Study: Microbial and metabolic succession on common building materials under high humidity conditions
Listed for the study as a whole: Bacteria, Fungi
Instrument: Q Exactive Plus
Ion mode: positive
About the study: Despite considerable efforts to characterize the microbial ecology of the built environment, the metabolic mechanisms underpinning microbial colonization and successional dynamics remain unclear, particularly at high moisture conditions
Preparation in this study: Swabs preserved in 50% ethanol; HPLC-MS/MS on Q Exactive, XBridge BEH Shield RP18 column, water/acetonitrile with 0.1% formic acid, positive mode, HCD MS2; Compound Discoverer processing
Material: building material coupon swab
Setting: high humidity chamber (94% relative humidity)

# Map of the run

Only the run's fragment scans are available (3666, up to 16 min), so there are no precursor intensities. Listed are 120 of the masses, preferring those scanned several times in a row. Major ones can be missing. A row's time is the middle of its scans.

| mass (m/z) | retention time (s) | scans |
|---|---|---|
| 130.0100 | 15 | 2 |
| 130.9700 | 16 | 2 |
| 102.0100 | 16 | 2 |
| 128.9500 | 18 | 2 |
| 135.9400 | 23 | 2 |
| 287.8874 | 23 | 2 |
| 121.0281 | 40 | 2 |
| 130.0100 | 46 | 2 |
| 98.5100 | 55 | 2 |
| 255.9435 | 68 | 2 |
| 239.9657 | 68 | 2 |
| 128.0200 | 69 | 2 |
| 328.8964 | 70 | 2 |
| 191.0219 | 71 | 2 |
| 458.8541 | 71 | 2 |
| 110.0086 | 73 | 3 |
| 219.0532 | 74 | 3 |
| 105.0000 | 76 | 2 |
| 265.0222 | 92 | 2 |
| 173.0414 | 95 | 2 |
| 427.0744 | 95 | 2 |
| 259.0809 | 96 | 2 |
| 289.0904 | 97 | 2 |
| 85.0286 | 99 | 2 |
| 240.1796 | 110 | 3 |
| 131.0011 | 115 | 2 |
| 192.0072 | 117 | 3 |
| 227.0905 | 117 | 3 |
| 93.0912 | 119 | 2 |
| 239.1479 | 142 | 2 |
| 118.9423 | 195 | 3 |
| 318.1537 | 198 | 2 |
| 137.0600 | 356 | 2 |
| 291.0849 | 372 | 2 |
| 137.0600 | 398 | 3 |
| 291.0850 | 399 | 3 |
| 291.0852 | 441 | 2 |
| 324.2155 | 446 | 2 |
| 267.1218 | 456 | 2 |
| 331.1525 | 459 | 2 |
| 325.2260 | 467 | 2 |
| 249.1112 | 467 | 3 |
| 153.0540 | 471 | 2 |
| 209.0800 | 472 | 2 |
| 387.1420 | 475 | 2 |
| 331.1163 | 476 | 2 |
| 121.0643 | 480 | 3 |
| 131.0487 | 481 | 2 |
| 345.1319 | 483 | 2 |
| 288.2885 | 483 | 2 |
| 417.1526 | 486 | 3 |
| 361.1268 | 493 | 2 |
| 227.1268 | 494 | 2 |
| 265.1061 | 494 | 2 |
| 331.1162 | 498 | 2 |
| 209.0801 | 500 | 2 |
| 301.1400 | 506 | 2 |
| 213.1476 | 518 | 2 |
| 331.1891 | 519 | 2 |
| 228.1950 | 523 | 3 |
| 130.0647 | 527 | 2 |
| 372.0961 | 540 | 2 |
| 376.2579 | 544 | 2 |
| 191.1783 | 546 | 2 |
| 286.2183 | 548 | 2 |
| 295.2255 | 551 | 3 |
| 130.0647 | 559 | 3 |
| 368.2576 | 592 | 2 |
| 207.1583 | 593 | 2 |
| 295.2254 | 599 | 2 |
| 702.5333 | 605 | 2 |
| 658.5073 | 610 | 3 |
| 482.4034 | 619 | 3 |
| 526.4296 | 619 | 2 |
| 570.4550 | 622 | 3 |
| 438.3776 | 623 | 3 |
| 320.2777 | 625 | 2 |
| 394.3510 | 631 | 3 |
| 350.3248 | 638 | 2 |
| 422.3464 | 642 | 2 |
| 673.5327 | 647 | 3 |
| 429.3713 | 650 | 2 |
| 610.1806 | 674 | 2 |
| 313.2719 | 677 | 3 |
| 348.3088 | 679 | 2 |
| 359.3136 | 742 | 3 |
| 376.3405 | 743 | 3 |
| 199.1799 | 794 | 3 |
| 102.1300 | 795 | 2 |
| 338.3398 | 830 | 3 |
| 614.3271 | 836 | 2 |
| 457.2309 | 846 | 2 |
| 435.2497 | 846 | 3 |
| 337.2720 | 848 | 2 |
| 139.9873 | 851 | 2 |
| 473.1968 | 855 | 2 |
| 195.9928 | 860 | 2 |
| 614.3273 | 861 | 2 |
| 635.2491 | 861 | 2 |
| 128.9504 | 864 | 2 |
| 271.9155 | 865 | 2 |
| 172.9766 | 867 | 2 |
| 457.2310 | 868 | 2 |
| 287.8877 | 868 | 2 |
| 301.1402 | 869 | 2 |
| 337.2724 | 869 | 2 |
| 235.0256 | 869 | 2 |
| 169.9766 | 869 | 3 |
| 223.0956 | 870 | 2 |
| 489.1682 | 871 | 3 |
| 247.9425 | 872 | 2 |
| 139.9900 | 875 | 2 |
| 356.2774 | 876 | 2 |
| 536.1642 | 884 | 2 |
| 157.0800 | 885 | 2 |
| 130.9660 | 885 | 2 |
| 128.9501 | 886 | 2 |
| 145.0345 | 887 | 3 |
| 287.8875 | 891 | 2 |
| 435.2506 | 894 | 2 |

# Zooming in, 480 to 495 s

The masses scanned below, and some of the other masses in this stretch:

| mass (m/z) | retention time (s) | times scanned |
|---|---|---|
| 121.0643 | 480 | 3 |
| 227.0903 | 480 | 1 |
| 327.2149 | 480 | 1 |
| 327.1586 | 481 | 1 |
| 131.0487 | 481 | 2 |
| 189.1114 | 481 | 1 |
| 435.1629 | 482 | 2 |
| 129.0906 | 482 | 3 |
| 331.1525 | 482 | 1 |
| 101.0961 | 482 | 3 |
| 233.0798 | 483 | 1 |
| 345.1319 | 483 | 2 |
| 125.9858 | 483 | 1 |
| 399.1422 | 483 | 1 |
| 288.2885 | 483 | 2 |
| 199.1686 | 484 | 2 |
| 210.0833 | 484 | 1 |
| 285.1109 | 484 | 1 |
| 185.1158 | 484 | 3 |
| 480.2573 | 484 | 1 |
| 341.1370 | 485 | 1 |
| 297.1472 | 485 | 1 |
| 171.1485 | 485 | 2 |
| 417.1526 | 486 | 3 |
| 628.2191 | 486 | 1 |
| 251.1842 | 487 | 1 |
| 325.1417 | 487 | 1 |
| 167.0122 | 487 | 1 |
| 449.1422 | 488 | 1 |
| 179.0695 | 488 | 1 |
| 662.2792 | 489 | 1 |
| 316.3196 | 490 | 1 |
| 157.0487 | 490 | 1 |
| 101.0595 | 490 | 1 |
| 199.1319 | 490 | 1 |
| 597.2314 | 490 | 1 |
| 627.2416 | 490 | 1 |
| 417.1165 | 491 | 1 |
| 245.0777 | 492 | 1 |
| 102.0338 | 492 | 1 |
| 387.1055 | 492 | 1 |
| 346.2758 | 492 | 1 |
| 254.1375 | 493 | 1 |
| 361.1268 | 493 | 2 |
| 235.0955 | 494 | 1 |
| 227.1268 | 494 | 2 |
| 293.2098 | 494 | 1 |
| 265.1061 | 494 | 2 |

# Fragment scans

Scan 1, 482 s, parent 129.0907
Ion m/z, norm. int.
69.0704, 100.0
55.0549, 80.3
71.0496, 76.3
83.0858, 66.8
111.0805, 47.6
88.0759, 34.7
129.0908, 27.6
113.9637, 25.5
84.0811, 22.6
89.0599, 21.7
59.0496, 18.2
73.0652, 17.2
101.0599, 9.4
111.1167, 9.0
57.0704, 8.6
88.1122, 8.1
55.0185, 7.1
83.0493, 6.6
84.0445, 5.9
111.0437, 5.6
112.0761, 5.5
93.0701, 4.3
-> Losses from the precursor: H2O to 111.0805, CH2O2 to 83.0858, C2H4O2 to 69.0704. Fragments with one fitting formula: 111.0805 C7H11O+, 101.0599 C5H9O2+, 89.0599 C4H9O2+, 88.0759 C4H10NO+, 84.0811 C5H10N+, 84.0445 C4H6NO+, 83.0858 C6H11+, 83.0493 C5H7O+, 73.0652 C4H9O+, 71.0496 C4H7O+, 69.0704 C5H9+, 59.0496 C3H7O+, 57.0704 C4H9+, 55.0549 C4H7+, 55.0185 C3H3O+. Possible markers: 89.0599 (polyethylene glycol unit), 84.0811 (lysine or pipecolate immonium). No confident formula. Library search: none.

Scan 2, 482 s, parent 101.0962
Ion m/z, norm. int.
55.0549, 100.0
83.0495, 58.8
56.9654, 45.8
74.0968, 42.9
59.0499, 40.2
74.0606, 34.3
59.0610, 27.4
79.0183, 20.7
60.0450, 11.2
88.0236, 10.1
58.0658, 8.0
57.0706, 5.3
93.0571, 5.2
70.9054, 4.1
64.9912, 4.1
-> Tentative composition C6H13O+. This scan alone may not settle the call.

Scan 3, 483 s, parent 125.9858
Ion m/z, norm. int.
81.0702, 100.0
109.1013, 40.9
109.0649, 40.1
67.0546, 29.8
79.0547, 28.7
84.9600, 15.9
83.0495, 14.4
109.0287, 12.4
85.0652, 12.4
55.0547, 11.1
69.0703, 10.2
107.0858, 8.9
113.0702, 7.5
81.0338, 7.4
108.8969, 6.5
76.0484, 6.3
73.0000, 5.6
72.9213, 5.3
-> No confident formula. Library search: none.

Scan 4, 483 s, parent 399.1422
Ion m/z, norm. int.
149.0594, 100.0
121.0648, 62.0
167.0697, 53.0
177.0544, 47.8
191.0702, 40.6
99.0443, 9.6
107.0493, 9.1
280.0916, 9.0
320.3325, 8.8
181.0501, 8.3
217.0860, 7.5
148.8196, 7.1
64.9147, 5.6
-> The ion is C22H23O7+. (p = 0.93).
Peaks: m/z 217.0860 C13H13O3+; m/z 191.0702 C11H11O3+; m/z 181.0501 C9H9O4+; m/z 177.0544 C10H9O3+; m/z 167.0697 C9H11O3+; m/z 149.0594 C9H9O2+; m/z 121.0648 C8H9O+; m/z 107.0493 C7H7O+; m/z 99.0443 C5H7O2+

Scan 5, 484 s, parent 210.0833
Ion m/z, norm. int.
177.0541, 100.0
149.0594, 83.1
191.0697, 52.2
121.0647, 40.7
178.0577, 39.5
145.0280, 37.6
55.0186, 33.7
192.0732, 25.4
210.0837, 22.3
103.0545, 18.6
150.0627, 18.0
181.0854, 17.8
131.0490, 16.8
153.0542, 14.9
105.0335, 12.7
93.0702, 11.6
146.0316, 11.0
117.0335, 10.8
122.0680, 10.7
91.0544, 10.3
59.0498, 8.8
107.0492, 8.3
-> The ion is C11H13O4+. What was isolated is the M+1 isotope of that ion. (p = 0.98)

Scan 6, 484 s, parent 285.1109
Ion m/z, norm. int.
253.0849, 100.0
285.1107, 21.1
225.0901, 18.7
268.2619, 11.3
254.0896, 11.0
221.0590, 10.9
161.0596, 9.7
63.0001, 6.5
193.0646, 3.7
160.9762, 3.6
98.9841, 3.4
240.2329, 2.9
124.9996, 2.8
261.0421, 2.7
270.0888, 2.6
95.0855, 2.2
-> The ion is C17H17O4+. (p = 1.00).
Peaks: m/z 285.1107 precursor; m/z 253.0849 C16H13O3+ (CH4O lost); m/z 225.0901 C15H13O2+ (C2H4O2 lost); m/z 221.0590 C15H9O2+; m/z 161.0596 C10H9O2+

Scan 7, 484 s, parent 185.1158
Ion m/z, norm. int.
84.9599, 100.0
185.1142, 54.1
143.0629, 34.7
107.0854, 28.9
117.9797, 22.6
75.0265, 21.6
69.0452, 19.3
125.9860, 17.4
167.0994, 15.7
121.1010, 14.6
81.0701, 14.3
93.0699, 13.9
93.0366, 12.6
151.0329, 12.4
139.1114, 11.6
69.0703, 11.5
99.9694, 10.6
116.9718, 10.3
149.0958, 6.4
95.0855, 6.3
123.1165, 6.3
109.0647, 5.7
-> Losses from the precursor: CH2O2 to 139.1114, CH2O2 + H2O to 121.1010. Fragments with one fitting formula: 123.1165 C9H15+, 121.1010 C9H13+, 107.0854 C8H11+, 95.0855 C7H11+, 93.0699 C7H9+, 81.0701 C6H9+, 69.0703 C5H9+. No confident formula. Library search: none.

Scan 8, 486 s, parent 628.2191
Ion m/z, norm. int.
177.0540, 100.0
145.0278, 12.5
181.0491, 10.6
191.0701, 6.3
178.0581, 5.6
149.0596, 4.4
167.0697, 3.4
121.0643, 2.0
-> Ion C28H38NO15+, likely [M+NH4]+ of C28H34O15; structure open. (p = 0.94).
Peaks: m/z 191.0701 C11H11O3+; m/z 181.0491 C9H9O4+; m/z 177.0540 C10H9O3+; m/z 149.0596 C9H9O2+; m/z 145.0278 C9H5O2+

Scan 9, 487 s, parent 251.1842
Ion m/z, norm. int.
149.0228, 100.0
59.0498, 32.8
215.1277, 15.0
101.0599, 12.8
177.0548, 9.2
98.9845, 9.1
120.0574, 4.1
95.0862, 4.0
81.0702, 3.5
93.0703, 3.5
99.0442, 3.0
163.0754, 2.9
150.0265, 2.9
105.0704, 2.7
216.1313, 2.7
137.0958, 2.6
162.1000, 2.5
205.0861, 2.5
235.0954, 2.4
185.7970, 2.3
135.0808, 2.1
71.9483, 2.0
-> Fragments with one fitting formula: 59.0498 C3H7O+. No confident formula. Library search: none.

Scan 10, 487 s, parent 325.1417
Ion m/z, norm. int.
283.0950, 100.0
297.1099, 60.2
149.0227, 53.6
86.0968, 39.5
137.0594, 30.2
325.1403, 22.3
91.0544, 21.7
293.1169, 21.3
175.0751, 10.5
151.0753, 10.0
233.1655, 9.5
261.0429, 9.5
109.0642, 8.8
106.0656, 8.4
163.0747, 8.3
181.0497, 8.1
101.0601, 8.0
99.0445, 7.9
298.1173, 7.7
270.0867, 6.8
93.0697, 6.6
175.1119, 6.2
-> Losses from the precursor: C2H4 to 297.1099, CH4O to 293.1169, C3H6 to 283.0950. Fragments with one fitting formula: 106.0656 C7H8N+, 101.0601 C5H9O2+, 99.0445 C5H7O2+, 93.0697 C7H9+, 91.0544 C7H7+, 86.0968 C5H12N+. Possible markers: 91.0544 (benzyl or tropylium), 86.0968 (leucine or isoleucine immonium). Formula candidates: C12H25N2O6S+ 0.08. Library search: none.

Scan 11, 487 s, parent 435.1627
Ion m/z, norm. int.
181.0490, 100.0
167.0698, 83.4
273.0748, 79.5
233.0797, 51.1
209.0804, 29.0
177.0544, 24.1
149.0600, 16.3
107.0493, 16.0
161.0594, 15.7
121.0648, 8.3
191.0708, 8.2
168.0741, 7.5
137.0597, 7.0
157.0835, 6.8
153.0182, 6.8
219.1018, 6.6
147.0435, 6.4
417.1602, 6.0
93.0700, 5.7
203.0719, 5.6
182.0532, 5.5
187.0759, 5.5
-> Ion C22H27O9+, likely [M+H]+ of C22H26O9; structure open. (p = 0.86).
Peaks: m/z 273.0748 C15H13O5+; m/z 233.0797 C13H13O4+; m/z 219.1018 C13H15O3+; m/z 209.0804 C11H13O4+; m/z 191.0708 C11H11O3+; m/z 187.0759 C12H11O2+; m/z 181.0490 C9H9O4+; m/z 177.0544 C10H9O3+; m/z 167.0698 C9H11O3+; m/z 161.0594 C10H9O2+; m/z 153.0182 C7H5O4+; m/z 149.0600 C9H9O2+; m/z 147.0435 C9H7O2+; m/z 137.0597 C8H9O2+; m/z 121.0648 C8H9O+; m/z 107.0493 C7H7O+; m/z 93.0700 C7H9+
Structure candidates for C22H26O9 [M+H]+, most likely first: Ciwujiatone, COc1cc(C(=O)C2COC(c3cc(OC)c(O)c(OC)c3)C2CO)cc(OC)c1O (0.21); none of these (0.79)

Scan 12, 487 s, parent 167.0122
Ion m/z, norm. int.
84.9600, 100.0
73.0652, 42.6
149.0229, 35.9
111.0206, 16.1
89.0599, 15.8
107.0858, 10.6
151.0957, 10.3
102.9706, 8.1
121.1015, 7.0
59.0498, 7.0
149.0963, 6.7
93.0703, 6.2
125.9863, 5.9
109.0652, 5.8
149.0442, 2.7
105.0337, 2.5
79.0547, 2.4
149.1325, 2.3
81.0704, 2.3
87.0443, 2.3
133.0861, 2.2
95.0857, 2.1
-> Reads as inorganic or metal-containing ion. This scan alone may not settle the call. (p = 0.78)

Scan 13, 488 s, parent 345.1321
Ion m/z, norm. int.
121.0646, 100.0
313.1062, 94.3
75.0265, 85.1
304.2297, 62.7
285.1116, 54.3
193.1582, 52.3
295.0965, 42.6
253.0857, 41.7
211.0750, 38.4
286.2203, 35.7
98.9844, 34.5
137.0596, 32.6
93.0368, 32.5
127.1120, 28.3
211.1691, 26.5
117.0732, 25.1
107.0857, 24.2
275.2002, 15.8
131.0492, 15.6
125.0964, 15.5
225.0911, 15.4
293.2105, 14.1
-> Ion C19H21O6+, likely [M+H]+ of C19H20O6; structure open. (p = 0.77).
Peaks: m/z 313.1062 C18H17O5+ (CH4O lost); m/z 295.0965 C18H15O4+; m/z 285.1116 C17H17O4+ (C2H4O2 lost); m/z 253.0857 C16H13O3+ (C3H8O3 lost); m/z 225.0911 C15H13O2+; m/z 211.0750 C14H11O2+; m/z 137.0596 C8H9O2+; m/z 131.0492 C9H7O+; m/z 127.1120 C8H15O+; m/z 125.0964 C8H13O+; m/z 121.0646 C8H9O+; m/z 107.0857 C8H11+

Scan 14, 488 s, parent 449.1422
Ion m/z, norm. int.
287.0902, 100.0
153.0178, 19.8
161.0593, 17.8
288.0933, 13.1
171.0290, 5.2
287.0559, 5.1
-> Likely Isosakuranin, COc1ccc(C2CC(=O)c3c(O)cc(OC4OC(CO)C(O)C(O)C4O)cc3O2)cc1 or a close isomer (C22H24O10, [M+H]+). (p = 0.90). Class: Flavonoids.
Peaks: m/z 287.0902 C16H15O5+; m/z 287.0559 C15H11O6+; m/z 171.0290 C7H7O5+; m/z 161.0593 C10H9O2+; m/z 153.0178 C7H5O4+
Structure candidates for C22H24O10 [M+H]+, most likely first: Isosakuranin, COc1ccc(C2CC(=O)c3c(O)cc(OC4OC(CO)C(O)C(O)C4O)cc3O2)cc1 (0.10); none of these (0.90)

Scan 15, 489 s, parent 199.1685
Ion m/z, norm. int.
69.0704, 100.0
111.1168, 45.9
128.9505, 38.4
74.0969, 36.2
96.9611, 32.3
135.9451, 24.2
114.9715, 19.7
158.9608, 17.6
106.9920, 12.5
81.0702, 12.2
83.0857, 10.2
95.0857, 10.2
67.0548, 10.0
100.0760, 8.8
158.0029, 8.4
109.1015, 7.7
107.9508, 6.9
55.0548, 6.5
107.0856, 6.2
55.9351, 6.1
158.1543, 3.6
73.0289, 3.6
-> The ion is C12H23O2+.

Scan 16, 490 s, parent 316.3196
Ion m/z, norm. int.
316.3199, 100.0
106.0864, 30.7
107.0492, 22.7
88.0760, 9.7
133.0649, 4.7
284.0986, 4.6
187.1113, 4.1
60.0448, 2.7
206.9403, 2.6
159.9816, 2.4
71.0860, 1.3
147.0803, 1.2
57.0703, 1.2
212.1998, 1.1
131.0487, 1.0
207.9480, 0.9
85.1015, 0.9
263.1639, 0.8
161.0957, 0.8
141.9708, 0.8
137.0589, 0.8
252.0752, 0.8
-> The ion is C19H42NO2+. (p = 0.95). Class: Fatty Acyls.
Peaks: m/z 316.3199 precursor; m/z 71.0860 C5H11+

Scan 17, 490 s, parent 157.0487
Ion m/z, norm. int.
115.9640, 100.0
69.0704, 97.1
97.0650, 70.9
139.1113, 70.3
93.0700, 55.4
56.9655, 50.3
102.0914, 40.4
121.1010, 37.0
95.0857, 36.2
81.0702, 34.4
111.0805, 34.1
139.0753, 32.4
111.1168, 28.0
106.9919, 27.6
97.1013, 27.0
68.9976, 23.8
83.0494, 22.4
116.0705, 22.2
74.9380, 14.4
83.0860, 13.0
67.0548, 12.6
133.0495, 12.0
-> Tentative composition C7H9O4+. Some main peaks are unassigned, so the spectrum may be mixed.

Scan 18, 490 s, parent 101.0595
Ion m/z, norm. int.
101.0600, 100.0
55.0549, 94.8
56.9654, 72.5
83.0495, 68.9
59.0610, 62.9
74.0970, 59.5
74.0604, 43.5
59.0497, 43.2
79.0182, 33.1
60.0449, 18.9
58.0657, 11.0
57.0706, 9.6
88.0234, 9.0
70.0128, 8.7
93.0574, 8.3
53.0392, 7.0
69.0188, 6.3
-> Likely 5-valerolactone, O=C1CCCCO1 or a close isomer (C5H8O2, [M+H]+).

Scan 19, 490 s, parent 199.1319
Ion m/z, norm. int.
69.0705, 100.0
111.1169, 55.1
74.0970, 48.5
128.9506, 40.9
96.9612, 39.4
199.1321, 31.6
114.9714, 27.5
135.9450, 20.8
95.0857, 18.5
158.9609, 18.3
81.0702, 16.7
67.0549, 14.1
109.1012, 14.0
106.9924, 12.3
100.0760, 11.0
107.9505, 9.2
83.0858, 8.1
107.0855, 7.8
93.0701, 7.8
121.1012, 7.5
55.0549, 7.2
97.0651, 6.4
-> The ion is C11H19O3+.

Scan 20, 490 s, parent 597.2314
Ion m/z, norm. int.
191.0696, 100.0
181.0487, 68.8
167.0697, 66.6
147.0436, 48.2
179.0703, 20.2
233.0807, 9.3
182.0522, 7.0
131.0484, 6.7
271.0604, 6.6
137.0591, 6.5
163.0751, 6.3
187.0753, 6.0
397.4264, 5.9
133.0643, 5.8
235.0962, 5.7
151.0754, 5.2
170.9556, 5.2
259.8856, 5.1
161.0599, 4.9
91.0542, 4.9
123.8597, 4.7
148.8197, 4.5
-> Ion C32H37O11+, likely [M+H]+ of C32H36O11; structure open. (p = 0.75). Class: Furanoid lignans.
Peaks: m/z 271.0604 C15H11O5+; m/z 235.0962 C13H15O4+; m/z 233.0807 C13H13O4+; m/z 191.0696 C11H11O3+; m/z 187.0753 C12H11O2+; m/z 181.0487 C9H9O4+; m/z 179.0703 C10H11O3+; m/z 167.0697 C9H11O3+; m/z 163.0751 C10H11O2+; m/z 161.0599 C10H9O2+; m/z 151.0754 C9H11O2+; m/z 147.0436 C9H7O2+; m/z 137.0591 C8H9O2+; m/z 133.0643 C9H9O+; m/z 131.0484 C9H7O+; m/z 91.0542 C7H7+

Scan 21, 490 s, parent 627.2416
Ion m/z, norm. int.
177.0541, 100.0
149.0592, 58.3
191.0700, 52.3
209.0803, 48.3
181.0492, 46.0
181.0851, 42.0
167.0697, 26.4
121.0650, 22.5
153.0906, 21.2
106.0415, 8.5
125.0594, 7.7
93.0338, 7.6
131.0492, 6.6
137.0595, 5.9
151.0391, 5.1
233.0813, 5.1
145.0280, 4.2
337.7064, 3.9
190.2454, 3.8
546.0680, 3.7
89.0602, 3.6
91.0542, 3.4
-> Tentative composition C33H39O12+. (p = 0.59).
Peaks: m/z 233.0813 C13H13O4+; m/z 209.0803 C11H13O4+; m/z 191.0700 C11H11O3+; m/z 181.0851 C10H13O3+; m/z 181.0492 C9H9O4+; m/z 177.0541 C10H9O3+; m/z 167.0697 C9H11O3+; m/z 153.0906 C9H13O2+; m/z 151.0391 C8H7O3+; m/z 149.0592 C9H9O2+; m/z 145.0280 C9H5O2+; m/z 137.0595 C8H9O2+; m/z 131.0492 C9H7O+; m/z 125.0594 C7H9O2+; m/z 121.0650 C8H9O+; m/z 93.0338 C6H5O+

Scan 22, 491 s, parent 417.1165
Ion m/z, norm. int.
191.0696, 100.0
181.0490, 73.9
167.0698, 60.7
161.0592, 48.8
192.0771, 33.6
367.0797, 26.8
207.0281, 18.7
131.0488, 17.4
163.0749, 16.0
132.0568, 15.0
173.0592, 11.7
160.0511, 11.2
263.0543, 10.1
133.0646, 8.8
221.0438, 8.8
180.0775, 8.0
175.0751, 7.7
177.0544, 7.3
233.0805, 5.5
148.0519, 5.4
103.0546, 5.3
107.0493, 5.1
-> Tentatively Cleomiscosin C, COc1cc(C2Oc3c(OC)cc4ccc(=O)oc4c3OC2CO)cc(OC)c1O or a related isomer (C21H20O9, [M+H]+). (p = 0.52).
Peaks: m/z 367.0797 C20H15O7+; m/z 263.0543 C13H11O6+; m/z 233.0805 C13H13O4+; m/z 221.0438 C11H9O5+; m/z 207.0281 C10H7O5+; m/z 192.0771 C11H12O3+•; m/z 191.0696 C11H11O3+; m/z 181.0490 C9H9O4+; m/z 177.0544 C10H9O3+; m/z 175.0751 C11H11O2+; m/z 173.0592 C11H9O2+; m/z 167.0698 C9H11O3+; m/z 163.0749 C10H11O2+; m/z 161.0592 C10H9O2+; m/z 160.0511 C10H8O2+•; m/z 133.0646 C9H9O+; m/z 132.0568 C9H8O+•; m/z 131.0488 C9H7O+; m/z 107.0493 C7H7O+; m/z 103.0546 C8H7+
Structure candidates for C21H20O9 [M+H]+, most likely first: Cleomiscosin C, COc1cc(C2Oc3c(OC)cc4ccc(=O)oc4c3OC2CO)cc(OC)c1O (0.16); Aleuritin, COc1cc(C2Oc3c(OC)cc4oc(=O)ccc4c3OC2CO)cc(OC)c1O (0.04); Clemiscosin D, COc1cc(C2Oc3c(c(OC)cc4ccc(=O)oc34)OC2CO)cc(OC)c1O (0.04); none of these (0.76)

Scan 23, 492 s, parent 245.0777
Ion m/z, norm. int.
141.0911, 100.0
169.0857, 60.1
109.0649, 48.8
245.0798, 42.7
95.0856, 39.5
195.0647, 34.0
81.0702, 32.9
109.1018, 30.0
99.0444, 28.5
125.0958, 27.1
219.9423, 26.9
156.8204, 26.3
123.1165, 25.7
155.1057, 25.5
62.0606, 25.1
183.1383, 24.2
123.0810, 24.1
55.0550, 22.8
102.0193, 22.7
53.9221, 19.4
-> Ion C12H14NaO4+, likely [M+Na]+ of C12H14O4; structure open. (p = 0.86).
Peaks: m/z 245.0798 precursor; m/z 195.0647 C10H11O4+ (C2H3Na lost); m/z 169.0857 C9H13O3+ (C3HNaO lost); m/z 141.0911 C8H13O2+; m/z 125.0958 C8H13O+; m/z 123.0810 C8H11O+; m/z 109.1018 C8H13+; m/z 109.0649 C7H9O+; m/z 99.0444 C5H7O2+; m/z 95.0856 C7H11+; m/z 81.0702 C6H9+; m/z 55.0550 C4H7+
Structure candidates for C12H14O4 [M+Na]+, most likely first: dimecrotic acid, COc1ccc(C(C)=CC(=O)O)c(OC)c1 (0.36); CCOC(=O)CC(=O)c1ccc(OC)cc1 (0.09); 4-(4-ethoxyphenyl)-4-oxobutanoic acid, CCOc1ccc(C(=O)CCC(=O)O)cc1 (0.07); none of these (0.48)

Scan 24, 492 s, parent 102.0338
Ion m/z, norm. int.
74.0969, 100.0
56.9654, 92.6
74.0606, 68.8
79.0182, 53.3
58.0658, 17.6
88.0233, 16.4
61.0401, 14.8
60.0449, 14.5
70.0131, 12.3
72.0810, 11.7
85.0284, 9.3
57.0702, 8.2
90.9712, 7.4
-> No confident formula. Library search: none.

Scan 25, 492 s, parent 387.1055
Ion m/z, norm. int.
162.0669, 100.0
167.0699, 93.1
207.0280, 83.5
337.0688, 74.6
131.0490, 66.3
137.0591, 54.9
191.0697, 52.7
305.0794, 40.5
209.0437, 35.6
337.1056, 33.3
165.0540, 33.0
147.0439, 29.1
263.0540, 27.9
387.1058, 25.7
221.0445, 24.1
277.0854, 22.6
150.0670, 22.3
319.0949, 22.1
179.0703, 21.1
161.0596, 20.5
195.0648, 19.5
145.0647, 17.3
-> Tentatively Cleomiscosin B, COc1cc(C2Oc3c(c(OC)cc4ccc(=O)oc34)OC2CO)ccc1O or a related isomer (C20H18O8, [M+H]+). (p = 0.52). Class: Coumarinolignans.
Peaks: m/z 387.1058 precursor; m/z 337.0688 C19H13O6+; m/z 305.0794 C19H13O4+; m/z 277.0854 C18H13O3+; m/z 263.0540 C13H11O6+; m/z 221.0445 C11H9O5+; m/z 209.0437 C10H9O5+; m/z 207.0280 C10H7O5+; m/z 195.0648 C10H11O4+; m/z 191.0697 C11H11O3+; m/z 179.0703 C10H11O3+; m/z 167.0699 C9H11O3+; m/z 165.0540 C9H9O3+; m/z 162.0669 C10H10O2+•; m/z 161.0596 C10H9O2+; m/z 150.0670 C9H10O2+•; m/z 147.0439 C9H7O2+; m/z 145.0647 C10H9O+; m/z 137.0591 C8H9O2+; m/z 131.0490 C9H7O+
Structure candidates for C20H18O8 [M+H]+, most likely first: Cleomiscosin B, COc1cc(C2Oc3c(c(OC)cc4ccc(=O)oc34)OC2CO)ccc1O (0.36); Cleomiscosin A, COc1cc(C2Oc3c(OC)cc4ccc(=O)oc4c3OC2CO)ccc1O (0.23); COc1ccc(C2Oc3c(OC)cc4ccc(=O)oc4c3OC2CO)cc1O (0.06); none of these (0.35)

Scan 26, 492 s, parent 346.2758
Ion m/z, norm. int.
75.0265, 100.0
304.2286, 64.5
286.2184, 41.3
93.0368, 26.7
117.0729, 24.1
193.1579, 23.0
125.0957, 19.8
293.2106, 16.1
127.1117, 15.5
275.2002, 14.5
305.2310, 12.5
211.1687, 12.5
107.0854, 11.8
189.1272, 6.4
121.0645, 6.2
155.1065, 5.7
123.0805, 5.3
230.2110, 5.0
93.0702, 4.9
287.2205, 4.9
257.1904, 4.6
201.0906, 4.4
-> Tentative composition C19H40NO2S+. This scan alone may not settle the call. (p = 0.65).
Peaks: m/z 304.2286 C16H34NO2S+ (C3H6 lost); m/z 286.2184 C16H32NOS+ (C3H8O lost); m/z 230.2110 C13H28NO2+; m/z 211.1687 C13H23O2+; m/z 155.1065 C9H15O2+; m/z 127.1117 C8H15O+; m/z 125.0957 C8H13O+; m/z 123.0805 C8H11O+; m/z 121.0645 C8H9O+; m/z 117.0729 C6H13S+; m/z 107.0854 C8H11+; m/z 93.0702 C7H9+; m/z 93.0368 C3H9OS+; m/z 75.0265 C3H7S+

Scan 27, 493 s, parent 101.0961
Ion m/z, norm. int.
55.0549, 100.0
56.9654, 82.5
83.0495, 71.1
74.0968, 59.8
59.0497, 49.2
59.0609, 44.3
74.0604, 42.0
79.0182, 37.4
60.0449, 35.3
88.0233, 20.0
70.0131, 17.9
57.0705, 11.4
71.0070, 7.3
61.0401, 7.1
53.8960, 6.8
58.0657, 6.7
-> Tentative composition C6H13O+. This scan alone may not settle the call. Some main peaks are unassigned, so the spectrum may be mixed.

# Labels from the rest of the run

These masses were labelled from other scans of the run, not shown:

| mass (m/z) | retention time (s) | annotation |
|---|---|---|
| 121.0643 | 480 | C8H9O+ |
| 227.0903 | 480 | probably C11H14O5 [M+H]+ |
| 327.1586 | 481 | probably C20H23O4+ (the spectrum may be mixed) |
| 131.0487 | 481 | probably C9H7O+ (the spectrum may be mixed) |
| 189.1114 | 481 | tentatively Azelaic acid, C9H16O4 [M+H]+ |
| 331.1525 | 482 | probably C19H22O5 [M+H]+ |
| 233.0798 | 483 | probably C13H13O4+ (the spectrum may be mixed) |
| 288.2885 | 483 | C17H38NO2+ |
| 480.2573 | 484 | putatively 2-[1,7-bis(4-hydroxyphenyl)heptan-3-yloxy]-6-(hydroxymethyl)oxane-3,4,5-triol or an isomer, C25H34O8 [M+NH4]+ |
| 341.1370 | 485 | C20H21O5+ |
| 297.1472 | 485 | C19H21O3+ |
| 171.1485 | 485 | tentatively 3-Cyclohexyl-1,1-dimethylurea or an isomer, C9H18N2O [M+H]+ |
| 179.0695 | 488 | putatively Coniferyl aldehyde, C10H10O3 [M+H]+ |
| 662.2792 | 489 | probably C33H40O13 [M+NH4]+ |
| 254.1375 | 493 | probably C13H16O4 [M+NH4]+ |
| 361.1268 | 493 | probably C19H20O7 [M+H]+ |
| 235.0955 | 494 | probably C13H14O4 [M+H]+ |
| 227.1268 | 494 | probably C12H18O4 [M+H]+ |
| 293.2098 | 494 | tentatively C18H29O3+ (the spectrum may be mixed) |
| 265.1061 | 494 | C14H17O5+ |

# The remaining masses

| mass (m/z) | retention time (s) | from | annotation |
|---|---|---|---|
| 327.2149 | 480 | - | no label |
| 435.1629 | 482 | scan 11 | probably C22H26O9 [M+H]+ |
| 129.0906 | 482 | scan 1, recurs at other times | no label (perhaps background, or a peak's tail) |
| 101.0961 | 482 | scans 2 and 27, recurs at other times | tentatively C6H13O+ (perhaps background, or a peak's tail) |
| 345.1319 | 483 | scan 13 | probably C19H20O6 [M+H]+ |
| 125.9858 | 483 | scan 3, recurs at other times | no label (perhaps background, or a peak's tail) |
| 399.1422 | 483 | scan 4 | C22H23O7+ |
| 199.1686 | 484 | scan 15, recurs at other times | probably C12H23O2+ (perhaps background, or a peak's tail) |
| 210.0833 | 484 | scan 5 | perhaps an isotope peak of C11H13O4+ |
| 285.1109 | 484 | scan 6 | C17H17O4+ |
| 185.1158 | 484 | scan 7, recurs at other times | no label (perhaps background, or a peak's tail) |
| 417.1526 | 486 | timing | probably [M+H-H2O]+ of the molecule that gives 435.1629 (C22H26O9) |
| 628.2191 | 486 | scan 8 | probably C28H34O15 [M+NH4]+ |
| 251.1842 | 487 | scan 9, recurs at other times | no label (perhaps background, or a peak's tail) |
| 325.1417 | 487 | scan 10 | no label |
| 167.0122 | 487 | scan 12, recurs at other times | probably an inorganic or metal-containing ion (perhaps background, or a peak's tail) |
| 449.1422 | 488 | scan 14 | likely Isosakuranin or an isomer, C22H24O10 [M+H]+ |
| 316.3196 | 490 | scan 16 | C19H42NO2+ |
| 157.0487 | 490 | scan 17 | tentatively C7H9O4+ (the spectrum may be mixed) |
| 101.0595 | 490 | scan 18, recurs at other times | likely 5-valerolactone or an isomer, C5H8O2 [M+H]+ (perhaps background, or a peak's tail) |
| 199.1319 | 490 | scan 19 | probably C11H19O3+ |
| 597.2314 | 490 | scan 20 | probably C32H36O11 [M+H]+ |
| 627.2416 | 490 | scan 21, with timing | probably [M+H-H2O]+ of the molecule that gives 662.2792 (C33H40O13) |
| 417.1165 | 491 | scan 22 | tentatively Cleomiscosin C or an isomer, C21H20O9 [M+H]+ |
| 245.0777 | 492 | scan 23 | probably C12H14O4 [M+Na]+ |
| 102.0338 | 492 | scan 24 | no label |
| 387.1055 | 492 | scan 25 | tentatively Cleomiscosin B or an isomer, C20H18O8 [M+H]+ |
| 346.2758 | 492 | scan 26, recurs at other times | tentatively C19H40NO2S+ (perhaps background, or a peak's tail) |

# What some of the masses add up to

- At 482 s, 2 masses probably come from one molecule, C22H26O9: 435.1629 [M+H]+ and 417.1526 [M+H-H2O]+.
- At 489 s, 2 masses probably come from one molecule, C33H40O13: 662.2792 [M+NH4]+ and 627.2416 [M+H-H2O]+.